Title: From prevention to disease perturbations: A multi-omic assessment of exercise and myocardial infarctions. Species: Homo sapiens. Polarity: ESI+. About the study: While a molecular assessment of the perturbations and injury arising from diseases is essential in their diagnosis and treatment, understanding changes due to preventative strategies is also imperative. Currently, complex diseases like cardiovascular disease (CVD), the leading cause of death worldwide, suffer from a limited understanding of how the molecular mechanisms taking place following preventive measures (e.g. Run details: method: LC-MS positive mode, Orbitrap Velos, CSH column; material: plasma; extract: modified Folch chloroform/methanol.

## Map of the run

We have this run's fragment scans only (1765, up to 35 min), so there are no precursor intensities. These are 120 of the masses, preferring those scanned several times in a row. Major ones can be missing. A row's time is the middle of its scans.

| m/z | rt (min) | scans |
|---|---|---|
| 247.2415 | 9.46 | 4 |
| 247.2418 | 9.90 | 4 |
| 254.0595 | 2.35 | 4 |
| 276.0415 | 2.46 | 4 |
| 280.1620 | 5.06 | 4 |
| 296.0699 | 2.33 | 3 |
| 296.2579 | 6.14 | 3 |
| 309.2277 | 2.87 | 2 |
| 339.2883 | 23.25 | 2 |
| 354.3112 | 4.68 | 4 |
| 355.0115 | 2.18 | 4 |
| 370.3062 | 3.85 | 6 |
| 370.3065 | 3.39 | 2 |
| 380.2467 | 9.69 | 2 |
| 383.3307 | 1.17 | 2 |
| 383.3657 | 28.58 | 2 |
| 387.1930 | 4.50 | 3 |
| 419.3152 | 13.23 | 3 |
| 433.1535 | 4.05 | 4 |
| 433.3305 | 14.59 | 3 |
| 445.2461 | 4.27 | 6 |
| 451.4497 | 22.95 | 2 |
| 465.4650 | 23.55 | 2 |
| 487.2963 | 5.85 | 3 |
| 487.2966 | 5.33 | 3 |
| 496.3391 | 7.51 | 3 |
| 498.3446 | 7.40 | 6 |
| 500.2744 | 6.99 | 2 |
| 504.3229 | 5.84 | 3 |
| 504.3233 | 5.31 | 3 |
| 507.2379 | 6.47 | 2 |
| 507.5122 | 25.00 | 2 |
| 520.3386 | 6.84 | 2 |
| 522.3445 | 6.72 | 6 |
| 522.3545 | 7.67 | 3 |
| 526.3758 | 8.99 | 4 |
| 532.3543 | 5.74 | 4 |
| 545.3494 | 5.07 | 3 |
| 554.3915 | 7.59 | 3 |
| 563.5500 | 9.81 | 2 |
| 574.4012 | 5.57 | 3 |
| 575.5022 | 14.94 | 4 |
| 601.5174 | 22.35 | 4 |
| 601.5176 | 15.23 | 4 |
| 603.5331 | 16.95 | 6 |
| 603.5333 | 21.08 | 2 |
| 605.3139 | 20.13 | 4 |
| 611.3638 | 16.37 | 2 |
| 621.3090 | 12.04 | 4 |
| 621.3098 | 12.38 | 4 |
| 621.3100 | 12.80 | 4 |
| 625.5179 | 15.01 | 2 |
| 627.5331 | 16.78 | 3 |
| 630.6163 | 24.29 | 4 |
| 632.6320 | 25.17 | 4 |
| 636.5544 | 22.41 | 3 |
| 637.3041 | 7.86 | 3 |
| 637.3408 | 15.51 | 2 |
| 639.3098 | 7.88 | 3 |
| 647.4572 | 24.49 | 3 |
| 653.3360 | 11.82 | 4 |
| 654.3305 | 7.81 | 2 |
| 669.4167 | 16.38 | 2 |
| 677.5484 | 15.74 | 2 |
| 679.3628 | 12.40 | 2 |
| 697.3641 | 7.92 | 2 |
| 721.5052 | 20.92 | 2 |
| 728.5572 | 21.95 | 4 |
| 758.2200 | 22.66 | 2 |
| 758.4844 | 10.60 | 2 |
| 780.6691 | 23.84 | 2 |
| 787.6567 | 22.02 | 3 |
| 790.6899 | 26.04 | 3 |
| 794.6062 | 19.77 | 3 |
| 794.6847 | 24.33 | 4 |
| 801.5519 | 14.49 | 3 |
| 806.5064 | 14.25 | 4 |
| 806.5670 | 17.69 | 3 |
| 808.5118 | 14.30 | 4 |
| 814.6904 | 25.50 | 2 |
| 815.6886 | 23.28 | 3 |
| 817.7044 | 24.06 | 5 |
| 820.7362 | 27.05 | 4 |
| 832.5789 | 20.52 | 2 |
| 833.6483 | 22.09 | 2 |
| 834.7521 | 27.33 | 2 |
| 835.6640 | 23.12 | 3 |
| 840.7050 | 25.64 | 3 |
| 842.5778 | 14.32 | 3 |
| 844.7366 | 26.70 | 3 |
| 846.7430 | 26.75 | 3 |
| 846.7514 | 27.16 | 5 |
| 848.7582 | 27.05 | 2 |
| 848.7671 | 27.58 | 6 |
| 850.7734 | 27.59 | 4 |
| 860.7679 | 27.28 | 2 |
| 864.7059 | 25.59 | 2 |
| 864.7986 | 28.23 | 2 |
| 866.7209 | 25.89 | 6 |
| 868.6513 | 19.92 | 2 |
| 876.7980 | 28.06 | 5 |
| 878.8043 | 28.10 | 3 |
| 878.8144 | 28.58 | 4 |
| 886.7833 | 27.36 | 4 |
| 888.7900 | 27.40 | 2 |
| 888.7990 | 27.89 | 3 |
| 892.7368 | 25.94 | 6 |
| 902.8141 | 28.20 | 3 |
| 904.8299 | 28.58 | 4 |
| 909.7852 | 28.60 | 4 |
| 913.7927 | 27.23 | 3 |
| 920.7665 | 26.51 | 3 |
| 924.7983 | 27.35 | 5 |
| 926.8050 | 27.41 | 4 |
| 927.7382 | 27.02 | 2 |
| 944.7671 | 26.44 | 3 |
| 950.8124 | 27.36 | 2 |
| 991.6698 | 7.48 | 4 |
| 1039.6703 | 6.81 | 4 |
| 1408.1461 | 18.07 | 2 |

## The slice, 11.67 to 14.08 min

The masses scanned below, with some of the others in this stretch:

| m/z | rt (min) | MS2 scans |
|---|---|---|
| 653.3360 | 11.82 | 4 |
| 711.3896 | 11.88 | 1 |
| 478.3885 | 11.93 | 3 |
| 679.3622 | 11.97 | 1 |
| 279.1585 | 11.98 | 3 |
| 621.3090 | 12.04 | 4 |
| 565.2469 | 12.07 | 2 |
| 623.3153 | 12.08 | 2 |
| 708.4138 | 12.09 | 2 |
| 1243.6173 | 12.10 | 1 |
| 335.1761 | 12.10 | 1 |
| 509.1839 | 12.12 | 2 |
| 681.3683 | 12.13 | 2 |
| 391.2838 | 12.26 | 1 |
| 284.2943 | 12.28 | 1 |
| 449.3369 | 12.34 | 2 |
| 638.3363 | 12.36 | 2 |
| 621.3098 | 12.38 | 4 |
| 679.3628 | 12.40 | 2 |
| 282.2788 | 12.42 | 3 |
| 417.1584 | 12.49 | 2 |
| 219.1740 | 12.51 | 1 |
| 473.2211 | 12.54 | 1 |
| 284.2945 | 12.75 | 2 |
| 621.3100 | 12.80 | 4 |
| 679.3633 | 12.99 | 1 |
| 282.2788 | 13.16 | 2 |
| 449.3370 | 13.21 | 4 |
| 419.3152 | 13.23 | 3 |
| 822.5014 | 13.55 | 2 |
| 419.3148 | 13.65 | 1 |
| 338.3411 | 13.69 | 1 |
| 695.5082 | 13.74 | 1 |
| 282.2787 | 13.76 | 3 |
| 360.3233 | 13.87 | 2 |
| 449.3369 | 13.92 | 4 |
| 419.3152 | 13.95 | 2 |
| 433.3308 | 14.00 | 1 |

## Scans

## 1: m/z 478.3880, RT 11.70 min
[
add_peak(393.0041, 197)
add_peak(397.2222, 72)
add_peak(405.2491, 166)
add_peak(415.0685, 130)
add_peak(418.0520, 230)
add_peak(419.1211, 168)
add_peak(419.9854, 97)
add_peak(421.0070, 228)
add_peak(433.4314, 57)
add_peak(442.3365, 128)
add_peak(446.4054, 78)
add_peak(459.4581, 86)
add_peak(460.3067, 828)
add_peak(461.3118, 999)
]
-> Composition C29H52NO4+; not identified further. A better scan would help confirm this. Some main peaks are unassigned, so the spectrum may be mixed.

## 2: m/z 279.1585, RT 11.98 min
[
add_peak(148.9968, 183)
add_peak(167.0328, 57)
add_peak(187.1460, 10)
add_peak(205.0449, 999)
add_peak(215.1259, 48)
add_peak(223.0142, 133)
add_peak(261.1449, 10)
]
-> Composition C16H23O4+; not identified further. A better scan would help confirm this. Some main peaks are unassigned, so the spectrum may be mixed.

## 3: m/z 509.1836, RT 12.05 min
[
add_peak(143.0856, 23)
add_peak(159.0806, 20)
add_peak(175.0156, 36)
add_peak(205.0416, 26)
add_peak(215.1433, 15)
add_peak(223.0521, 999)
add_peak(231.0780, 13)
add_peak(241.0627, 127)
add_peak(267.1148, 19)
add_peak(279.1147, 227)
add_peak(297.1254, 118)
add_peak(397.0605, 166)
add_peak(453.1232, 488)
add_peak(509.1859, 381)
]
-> Likely metal adduct ion.

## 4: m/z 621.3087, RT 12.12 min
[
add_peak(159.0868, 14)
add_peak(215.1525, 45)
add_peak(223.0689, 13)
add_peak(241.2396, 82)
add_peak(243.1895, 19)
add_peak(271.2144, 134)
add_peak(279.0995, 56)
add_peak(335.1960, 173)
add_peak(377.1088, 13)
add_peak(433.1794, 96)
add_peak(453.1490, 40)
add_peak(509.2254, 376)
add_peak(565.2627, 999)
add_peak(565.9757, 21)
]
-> Composition C33H51O7P2+; not identified further. A better scan would help confirm this.

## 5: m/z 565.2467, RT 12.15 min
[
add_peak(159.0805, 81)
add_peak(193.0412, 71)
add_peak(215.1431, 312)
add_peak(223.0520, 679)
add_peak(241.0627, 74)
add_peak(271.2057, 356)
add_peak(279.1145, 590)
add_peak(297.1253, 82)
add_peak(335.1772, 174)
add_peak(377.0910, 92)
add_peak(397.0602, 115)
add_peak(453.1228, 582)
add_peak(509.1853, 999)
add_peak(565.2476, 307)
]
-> Ion formula probably C29H43O7P2+.
Peaks: 565.2476: C29H43O7P2+ (precursor); 509.1853: C25H35O7P2+; 453.1228: C21H27O7P2+; 397.0602: C17H19O7P2+; 377.0910: C15H23O7P2+; 335.1772: C19H28O3P+; 297.1253: C15H22O4P+; 279.1145: C15H20O3P+; 271.2057: C19H27O+; 241.0627: C11H14O4P+; 223.0520: C11H12O3P+; 215.1431: C15H19O+; 159.0805: C11H11O+

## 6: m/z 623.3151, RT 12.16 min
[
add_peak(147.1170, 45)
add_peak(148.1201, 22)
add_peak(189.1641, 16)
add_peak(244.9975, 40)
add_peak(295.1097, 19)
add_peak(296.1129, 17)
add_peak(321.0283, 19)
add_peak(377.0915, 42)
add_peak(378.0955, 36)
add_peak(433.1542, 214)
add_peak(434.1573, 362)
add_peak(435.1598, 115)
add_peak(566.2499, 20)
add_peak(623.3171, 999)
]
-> Ion formula probably C33H51O7P2+. The selected precursor is its M+2 isotope peak.

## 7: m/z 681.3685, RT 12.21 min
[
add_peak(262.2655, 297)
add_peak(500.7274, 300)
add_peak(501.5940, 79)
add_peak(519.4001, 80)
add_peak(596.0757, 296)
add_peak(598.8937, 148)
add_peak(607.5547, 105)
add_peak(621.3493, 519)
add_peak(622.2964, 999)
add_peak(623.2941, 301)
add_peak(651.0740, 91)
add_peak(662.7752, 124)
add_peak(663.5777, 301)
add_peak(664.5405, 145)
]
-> Mass differences fit C3H9N to 622.2964, C2H4O2 to 621.3493.

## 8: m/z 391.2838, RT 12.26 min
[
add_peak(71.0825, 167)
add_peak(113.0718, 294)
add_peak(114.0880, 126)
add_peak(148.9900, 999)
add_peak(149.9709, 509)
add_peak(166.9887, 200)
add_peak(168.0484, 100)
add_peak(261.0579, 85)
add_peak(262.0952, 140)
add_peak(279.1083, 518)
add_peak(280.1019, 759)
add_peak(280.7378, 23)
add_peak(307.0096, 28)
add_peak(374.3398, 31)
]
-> Composition C24H39O4+; not identified further. A better scan would help confirm this. Some main peaks are unassigned, so the spectrum may be mixed.

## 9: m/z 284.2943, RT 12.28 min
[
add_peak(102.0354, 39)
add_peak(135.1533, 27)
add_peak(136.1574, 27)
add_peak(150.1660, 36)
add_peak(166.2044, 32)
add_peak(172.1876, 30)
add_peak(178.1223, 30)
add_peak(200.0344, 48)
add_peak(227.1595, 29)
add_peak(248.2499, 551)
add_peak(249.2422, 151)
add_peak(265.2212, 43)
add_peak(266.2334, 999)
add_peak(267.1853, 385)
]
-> Ion formula probably C18H38NO+.

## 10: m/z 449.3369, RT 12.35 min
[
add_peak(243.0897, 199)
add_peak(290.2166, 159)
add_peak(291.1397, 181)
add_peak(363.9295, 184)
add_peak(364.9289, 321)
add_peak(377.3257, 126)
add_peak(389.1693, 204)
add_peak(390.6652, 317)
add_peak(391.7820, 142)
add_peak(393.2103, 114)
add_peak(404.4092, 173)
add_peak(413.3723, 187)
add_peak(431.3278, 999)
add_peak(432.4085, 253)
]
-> Ion formula probably C26H45N2O4+.

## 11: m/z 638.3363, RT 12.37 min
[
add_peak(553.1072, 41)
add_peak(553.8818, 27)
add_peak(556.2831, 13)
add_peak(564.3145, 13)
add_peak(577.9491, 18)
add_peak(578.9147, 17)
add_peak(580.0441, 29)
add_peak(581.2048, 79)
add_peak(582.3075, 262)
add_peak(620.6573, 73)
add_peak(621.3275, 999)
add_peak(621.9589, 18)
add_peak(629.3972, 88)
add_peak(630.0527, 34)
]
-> Ion formula probably C33H54NO7P2+. Another ion of the same compound would help confirm this. Some main peaks are unassigned, so the spectrum may be mixed.

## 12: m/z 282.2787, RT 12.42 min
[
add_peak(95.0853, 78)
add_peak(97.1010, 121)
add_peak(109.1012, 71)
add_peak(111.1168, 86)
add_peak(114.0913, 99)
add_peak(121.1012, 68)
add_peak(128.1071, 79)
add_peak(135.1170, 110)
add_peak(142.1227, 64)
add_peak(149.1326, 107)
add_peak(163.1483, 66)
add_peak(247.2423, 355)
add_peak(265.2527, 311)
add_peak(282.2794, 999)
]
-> A weak lead: FA 18:1 amide, C18H35NO, [M+H]+.
Peaks: 282.2794: C18H36NO+ (precursor); 265.2527: C18H33O+; 247.2423: C18H31+; 149.1326: C11H17+; 142.1227: C8H16NO+; 135.1170: C10H15+; 128.1071: C7H14NO+; 121.1012: C9H13+; 114.0913: C6H12NO+; 111.1168: C8H15+; 109.1012: C8H13+; 97.1010: C7H13+; 95.0853: C7H11+

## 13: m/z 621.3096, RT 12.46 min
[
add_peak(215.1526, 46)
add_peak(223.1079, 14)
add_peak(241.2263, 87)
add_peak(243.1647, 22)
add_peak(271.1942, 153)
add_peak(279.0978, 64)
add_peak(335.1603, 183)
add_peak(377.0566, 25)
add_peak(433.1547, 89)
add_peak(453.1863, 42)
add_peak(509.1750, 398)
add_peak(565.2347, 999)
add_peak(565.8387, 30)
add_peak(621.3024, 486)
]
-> Composition C33H51O7P2+; not identified further. A better scan would help confirm this. Some main peaks are unassigned, so the spectrum may be mixed.

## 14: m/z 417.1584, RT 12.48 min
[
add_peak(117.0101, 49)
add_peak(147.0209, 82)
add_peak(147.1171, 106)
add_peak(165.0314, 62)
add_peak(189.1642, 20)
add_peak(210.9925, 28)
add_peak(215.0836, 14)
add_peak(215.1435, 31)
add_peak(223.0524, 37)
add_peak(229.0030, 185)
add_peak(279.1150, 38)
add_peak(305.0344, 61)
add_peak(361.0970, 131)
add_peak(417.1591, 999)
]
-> [M+H]+ of C19H30O6P2; best candidate, uncertain: CC(C)(C)c1ccc(OP2OCC3(COP(O)OC3)CO2)c(C(C)(C)C)c1.
Peaks: 417.1591: C19H31O6P2+ (precursor); 361.0970: C15H23O6P2+; 305.0344: C11H15O6P2+; 279.1150: C15H20O3P+; 229.0030: C5H11O6P2+; 223.0524: C11H12O3P+; 215.1435: C15H19O+; 215.0836: C10H16O3P+; 210.9925: C5H9O5P2+; 189.1642: C14H21+; 147.1171: C11H15+; 147.0209: C5H8O3P+
Chance of each structure for C19H30O6P2 [M+H]+: CC(C)(C)c1ccc(OP2OCC3(COP(O)OC3)CO2)c(C(C)(C)C)c1 (0.58); none of these (0.42)

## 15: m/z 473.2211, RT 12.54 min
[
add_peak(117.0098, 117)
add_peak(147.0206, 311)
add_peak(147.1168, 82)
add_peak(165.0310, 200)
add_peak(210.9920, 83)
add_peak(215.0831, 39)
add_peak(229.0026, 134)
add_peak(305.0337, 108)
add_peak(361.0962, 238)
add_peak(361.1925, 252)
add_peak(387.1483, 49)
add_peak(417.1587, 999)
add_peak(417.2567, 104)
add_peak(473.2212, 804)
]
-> Mass differences fit C4H8 to 417.1587. By mass alone: 147.1168 C11H15+.

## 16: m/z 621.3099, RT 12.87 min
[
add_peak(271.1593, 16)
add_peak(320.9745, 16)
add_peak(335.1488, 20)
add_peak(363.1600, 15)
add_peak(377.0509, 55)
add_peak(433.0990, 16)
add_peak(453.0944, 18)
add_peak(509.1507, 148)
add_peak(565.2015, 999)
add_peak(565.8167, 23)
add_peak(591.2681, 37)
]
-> Composition C33H51O7P2+; not identified further. A better scan would help confirm this. Some main peaks are unassigned, so the spectrum may be mixed.

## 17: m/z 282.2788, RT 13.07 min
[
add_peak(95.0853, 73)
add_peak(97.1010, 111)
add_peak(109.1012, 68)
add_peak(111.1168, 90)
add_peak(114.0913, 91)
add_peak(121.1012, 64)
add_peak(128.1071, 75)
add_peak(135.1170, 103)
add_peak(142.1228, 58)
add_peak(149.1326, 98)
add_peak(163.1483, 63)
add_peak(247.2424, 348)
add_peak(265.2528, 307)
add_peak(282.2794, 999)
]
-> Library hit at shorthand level: FA 18:1 amide | C18H35NO | [M+H]+. Belongs to fatty acid amide.
Peaks: 282.2794: C18H36NO+ (precursor); 265.2528: C18H33O+; 247.2424: C18H31+; 149.1326: C11H17+; 142.1228: C8H16NO+; 135.1170: C10H15+; 128.1071: C7H14NO+; 121.1012: C9H13+; 114.0913: C6H12NO+; 111.1168: C8H15+; 109.1012: C8H13+; 97.1010: C7H13+; 95.0853: C7H11+

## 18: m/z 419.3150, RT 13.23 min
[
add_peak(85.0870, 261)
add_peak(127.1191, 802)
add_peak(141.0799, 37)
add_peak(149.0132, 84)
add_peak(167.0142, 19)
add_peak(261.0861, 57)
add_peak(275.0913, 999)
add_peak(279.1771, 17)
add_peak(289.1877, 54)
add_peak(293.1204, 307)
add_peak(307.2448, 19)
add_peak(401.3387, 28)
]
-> Ion formula probably C26H43O4+. A better scan would help confirm this. Some main peaks are unassigned, so the spectrum may be mixed.

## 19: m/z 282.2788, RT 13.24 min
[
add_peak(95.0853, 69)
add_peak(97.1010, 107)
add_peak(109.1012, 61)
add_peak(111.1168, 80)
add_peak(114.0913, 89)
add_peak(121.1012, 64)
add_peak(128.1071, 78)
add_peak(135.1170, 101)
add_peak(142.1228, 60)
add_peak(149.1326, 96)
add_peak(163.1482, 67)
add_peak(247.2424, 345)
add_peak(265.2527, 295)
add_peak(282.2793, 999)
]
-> FA 18:1 amide, C18H35NO, [M+H]+ (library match). The chain is known only by its carbons and double bonds. (fatty acid amide).
Peaks: 282.2793: C18H36NO+ (precursor); 265.2527: C18H33O+; 247.2424: C18H31+; 149.1326: C11H17+; 142.1228: C8H16NO+; 135.1170: C10H15+; 128.1071: C7H14NO+; 121.1012: C9H13+; 114.0913: C6H12NO+; 111.1168: C8H15+; 109.1012: C8H13+; 97.1010: C7H13+; 95.0853: C7H11+

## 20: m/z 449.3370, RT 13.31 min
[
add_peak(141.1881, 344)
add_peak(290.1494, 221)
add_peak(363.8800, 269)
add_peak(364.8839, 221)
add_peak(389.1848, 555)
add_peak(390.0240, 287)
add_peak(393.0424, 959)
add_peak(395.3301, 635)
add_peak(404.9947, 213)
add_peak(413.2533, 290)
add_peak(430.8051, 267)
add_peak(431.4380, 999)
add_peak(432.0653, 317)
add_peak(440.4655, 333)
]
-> Ion formula probably C26H45N2O4+. A better scan would help confirm this. Some main peaks are unassigned, so the spectrum may be mixed.

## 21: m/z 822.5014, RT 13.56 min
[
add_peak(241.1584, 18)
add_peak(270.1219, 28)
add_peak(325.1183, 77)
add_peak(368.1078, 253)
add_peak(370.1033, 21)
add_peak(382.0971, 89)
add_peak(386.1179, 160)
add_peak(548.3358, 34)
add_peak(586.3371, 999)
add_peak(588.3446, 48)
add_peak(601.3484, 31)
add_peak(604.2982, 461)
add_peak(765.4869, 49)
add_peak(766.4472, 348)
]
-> C48H69N3NaO7+; most likely C48H69N3O7 as [M+Na]+. No structure assigned. A better scan would help confirm this.
Peaks: 765.4869: C48H65N2O6+; 604.2982: C32H43N3NaO7+; 386.1179: C27H16NO2+; 368.1078: C27H14NO+
Chance of each structure for C48H69N3O7 [M+Na]+: CC(C)(C)c1cc(Cn2c(=O)n(Cc3cc(C(C)(C)C)c(O)c(C(C)(C)C)c3)c(=O)n(Cc3cc(C(C)(C)C)c(O)c(C(C)(C)CO)c3)c2=O)cc(C(C)(C)C)c1O (in silico) (0.05); CC(C)(C)c1cc(Cn2c(=O)n(Cc3cc(C(C)(C)C)c(O)c(C(C)(C)C)c3)c(=O)n(C(O)c3cc(C(C)(C)C)c(O)c(C(C)(C)C)c3)c2=O)cc(C(C)(C)C)c1O (in silico) (0.03); CC(C)(C)c1cc(Cn2c(=O)n(Cc3cc(C(C)(C)C)c(O)c(C(C)(C)C)c3)c(=O)n(Cc3cc(C(C)(C)C)c(O)c(C(C)(C)C)c3O)c2=O)cc(C(C)(C)C)c1O (in silico) (0.03); none of these (0.89)

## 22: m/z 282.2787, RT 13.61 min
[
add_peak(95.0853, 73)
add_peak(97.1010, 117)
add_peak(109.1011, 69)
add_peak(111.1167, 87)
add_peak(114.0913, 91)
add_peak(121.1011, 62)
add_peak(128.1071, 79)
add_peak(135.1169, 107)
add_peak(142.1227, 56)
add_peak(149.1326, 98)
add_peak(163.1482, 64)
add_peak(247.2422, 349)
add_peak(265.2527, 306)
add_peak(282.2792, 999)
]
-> C18H35NO, seen as [M+H]+: FA 18:1 amide. Class: fatty acid amide.
Peaks: 282.2792: C18H36NO+ (precursor); 265.2527: C18H33O+; 247.2422: C18H31+; 149.1326: C11H17+; 142.1227: C8H16NO+; 135.1169: C10H15+; 128.1071: C7H14NO+; 121.1011: C9H13+; 114.0913: C6H12NO+; 111.1167: C8H15+; 109.1011: C8H13+; 97.1010: C7H13+; 95.0853: C7H11+

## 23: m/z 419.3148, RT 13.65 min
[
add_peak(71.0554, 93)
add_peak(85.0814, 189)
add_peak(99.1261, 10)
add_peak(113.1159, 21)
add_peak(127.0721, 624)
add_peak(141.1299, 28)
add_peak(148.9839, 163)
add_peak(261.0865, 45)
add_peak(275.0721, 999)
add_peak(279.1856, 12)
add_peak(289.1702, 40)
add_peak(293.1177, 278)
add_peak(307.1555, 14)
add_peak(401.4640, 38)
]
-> Composition C26H43O4+; not identified further. A better scan would help confirm this. Some main peaks are unassigned, so the spectrum may be mixed.

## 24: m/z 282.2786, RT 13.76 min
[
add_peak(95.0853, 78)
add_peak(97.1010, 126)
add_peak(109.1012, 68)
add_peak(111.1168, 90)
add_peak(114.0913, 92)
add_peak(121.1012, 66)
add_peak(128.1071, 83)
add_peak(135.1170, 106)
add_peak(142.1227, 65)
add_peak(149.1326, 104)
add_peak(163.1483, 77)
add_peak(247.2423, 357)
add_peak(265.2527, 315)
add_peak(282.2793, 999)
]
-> [M+H]+ of FA 18:1 amide, C18H35NO; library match, given at the level the spectrum supports. Class: fatty acid amide.
Peaks: 282.2793: C18H36NO+ (precursor); 265.2527: C18H33O+; 247.2423: C18H31+; 149.1326: C11H17+; 142.1227: C8H16NO+; 135.1170: C10H15+; 128.1071: C7H14NO+; 121.1012: C9H13+; 114.0913: C6H12NO+; 111.1168: C8H15+; 109.1012: C8H13+; 97.1010: C7H13+; 95.0853: C7H11+

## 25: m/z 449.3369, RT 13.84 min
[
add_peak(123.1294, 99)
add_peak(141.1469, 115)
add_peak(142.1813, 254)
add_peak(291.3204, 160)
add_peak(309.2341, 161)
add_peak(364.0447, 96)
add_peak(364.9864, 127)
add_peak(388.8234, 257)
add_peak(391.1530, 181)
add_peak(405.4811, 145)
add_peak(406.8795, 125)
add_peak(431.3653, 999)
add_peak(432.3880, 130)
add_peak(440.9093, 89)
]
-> Ion formula probably C26H45N2O4+. A better scan would help confirm this. Some main peaks are unassigned, so the spectrum may be mixed.

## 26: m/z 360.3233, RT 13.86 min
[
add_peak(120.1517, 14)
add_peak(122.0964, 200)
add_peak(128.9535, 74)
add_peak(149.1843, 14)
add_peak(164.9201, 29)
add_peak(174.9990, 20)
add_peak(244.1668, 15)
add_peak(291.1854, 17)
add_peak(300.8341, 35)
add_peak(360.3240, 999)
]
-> Lipid FA 22:1 amide (C22H43NO, [M+Na]+); chains and positions are not fixed. Another ion of the same compound would help confirm this.
Peaks: 360.3240: C22H43NNaO+ (precursor); 122.0964: C8H12N+

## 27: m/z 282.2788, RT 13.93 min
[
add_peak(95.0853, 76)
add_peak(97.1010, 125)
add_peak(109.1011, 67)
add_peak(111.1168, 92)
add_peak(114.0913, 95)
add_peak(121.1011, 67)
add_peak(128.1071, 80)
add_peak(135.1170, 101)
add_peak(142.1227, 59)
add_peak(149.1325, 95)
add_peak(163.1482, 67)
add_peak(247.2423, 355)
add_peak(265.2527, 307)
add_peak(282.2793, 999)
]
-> C18H35NO, seen as [M+H]+: FA 18:1 amide. (fatty acid amide).
Peaks: 282.2793: C18H36NO+ (precursor); 265.2527: C18H33O+; 247.2423: C18H31+; 149.1325: C11H17+; 142.1227: C8H16NO+; 135.1170: C10H15+; 128.1071: C7H14NO+; 121.1011: C9H13+; 114.0913: C6H12NO+; 111.1168: C8H15+; 109.1011: C8H13+; 97.1010: C7H13+; 95.0853: C7H11+

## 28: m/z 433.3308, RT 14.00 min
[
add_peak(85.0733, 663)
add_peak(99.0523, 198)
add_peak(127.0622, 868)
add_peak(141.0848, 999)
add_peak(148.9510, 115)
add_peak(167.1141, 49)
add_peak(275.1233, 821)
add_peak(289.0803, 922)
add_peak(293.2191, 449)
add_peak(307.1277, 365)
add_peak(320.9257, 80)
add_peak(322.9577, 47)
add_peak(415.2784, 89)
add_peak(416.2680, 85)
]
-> Ion formula probably C27H45O4+. A better scan would help confirm this. Some main peaks are unassigned, so the spectrum may be mixed.

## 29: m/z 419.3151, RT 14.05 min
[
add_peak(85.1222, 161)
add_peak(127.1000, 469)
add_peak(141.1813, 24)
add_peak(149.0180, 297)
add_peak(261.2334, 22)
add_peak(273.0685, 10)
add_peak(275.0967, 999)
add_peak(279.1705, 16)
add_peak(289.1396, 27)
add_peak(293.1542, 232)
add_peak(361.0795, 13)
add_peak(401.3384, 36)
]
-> Composition C26H43O4+; not identified further. A better scan would help confirm this. Some main peaks are unassigned, so the spectrum may be mixed.

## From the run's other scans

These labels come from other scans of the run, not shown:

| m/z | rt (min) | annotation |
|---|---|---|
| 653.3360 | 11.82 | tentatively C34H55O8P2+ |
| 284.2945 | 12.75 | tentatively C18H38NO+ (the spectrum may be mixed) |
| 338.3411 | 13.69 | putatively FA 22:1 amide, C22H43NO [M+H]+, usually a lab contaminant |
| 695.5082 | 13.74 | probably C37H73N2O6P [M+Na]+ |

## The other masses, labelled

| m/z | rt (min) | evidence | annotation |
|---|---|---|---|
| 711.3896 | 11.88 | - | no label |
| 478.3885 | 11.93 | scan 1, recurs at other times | probably C29H52NO4+ (the spectrum may be mixed) (perhaps background, or a peak's tail) |
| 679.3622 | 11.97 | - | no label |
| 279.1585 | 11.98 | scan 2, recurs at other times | probably C16H23O4+ (the spectrum may be mixed) (perhaps background, or a peak's tail) |
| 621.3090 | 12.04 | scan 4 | probably C33H51O7P2+ |
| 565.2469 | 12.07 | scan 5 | tentatively C29H43O7P2+ |
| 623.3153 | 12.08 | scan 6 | perhaps an isotope peak of C33H51O7P2+ |
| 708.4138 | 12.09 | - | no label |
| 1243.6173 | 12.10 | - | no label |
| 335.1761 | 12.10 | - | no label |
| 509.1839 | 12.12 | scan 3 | probably a metal adduct ion |
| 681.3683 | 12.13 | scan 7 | no label |
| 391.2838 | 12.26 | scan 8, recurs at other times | probably C24H39O4+ (the spectrum may be mixed) (perhaps background, or a peak's tail) |
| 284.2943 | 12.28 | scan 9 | tentatively C18H38NO+ |
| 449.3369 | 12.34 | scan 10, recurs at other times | tentatively C26H45N2O4+ (perhaps background, or a peak's tail) |
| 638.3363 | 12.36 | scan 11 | tentatively C33H54NO7P2+ (the spectrum may be mixed) |
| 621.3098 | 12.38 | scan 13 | probably C33H51O7P2+ (the spectrum may be mixed) |
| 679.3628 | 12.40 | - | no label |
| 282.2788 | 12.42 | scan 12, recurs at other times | tentatively FA 18:1 amide, C18H35NO [M+H]+, usually a lab contaminant (perhaps background, or a peak's tail) |
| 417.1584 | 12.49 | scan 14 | tentatively CC(C)(C)c1ccc(OP2OCC3(COP(O)OC3)CO2)c(C(C)(C)C)c1, C19H30O6P2 [M+H]+, usually a lab contaminant |
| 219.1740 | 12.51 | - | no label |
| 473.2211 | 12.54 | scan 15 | no label |
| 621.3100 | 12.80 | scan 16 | probably C33H51O7P2+ (the spectrum may be mixed) |
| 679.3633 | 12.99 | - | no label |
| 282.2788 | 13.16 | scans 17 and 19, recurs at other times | putatively FA 18:1 amide, C18H35NO [M+H]+, usually a lab contaminant (perhaps background, or a peak's tail) |
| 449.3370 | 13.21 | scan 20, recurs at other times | tentatively C26H45N2O4+ (the spectrum may be mixed) (perhaps background, or a peak's tail) |
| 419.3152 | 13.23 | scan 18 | tentatively C26H43O4+ (the spectrum may be mixed) |
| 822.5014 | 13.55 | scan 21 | probably C48H69N3O7 [M+Na]+ |
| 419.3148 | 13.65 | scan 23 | probably C26H43O4+ (the spectrum may be mixed) |
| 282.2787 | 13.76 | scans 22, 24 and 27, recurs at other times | putatively FA 18:1 amide, C18H35NO [M+H]+, usually a lab contaminant (perhaps background, or a peak's tail) |
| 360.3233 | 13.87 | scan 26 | likely FA 22:1 amide, C22H43NO [M+Na]+, usually a lab contaminant |
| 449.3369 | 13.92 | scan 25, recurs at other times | tentatively C26H45N2O4+ (the spectrum may be mixed) (perhaps background, or a peak's tail) |
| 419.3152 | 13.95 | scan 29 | probably C26H43O4+ (the spectrum may be mixed) |
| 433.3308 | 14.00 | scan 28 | tentatively C27H45O4+ (the spectrum may be mixed) |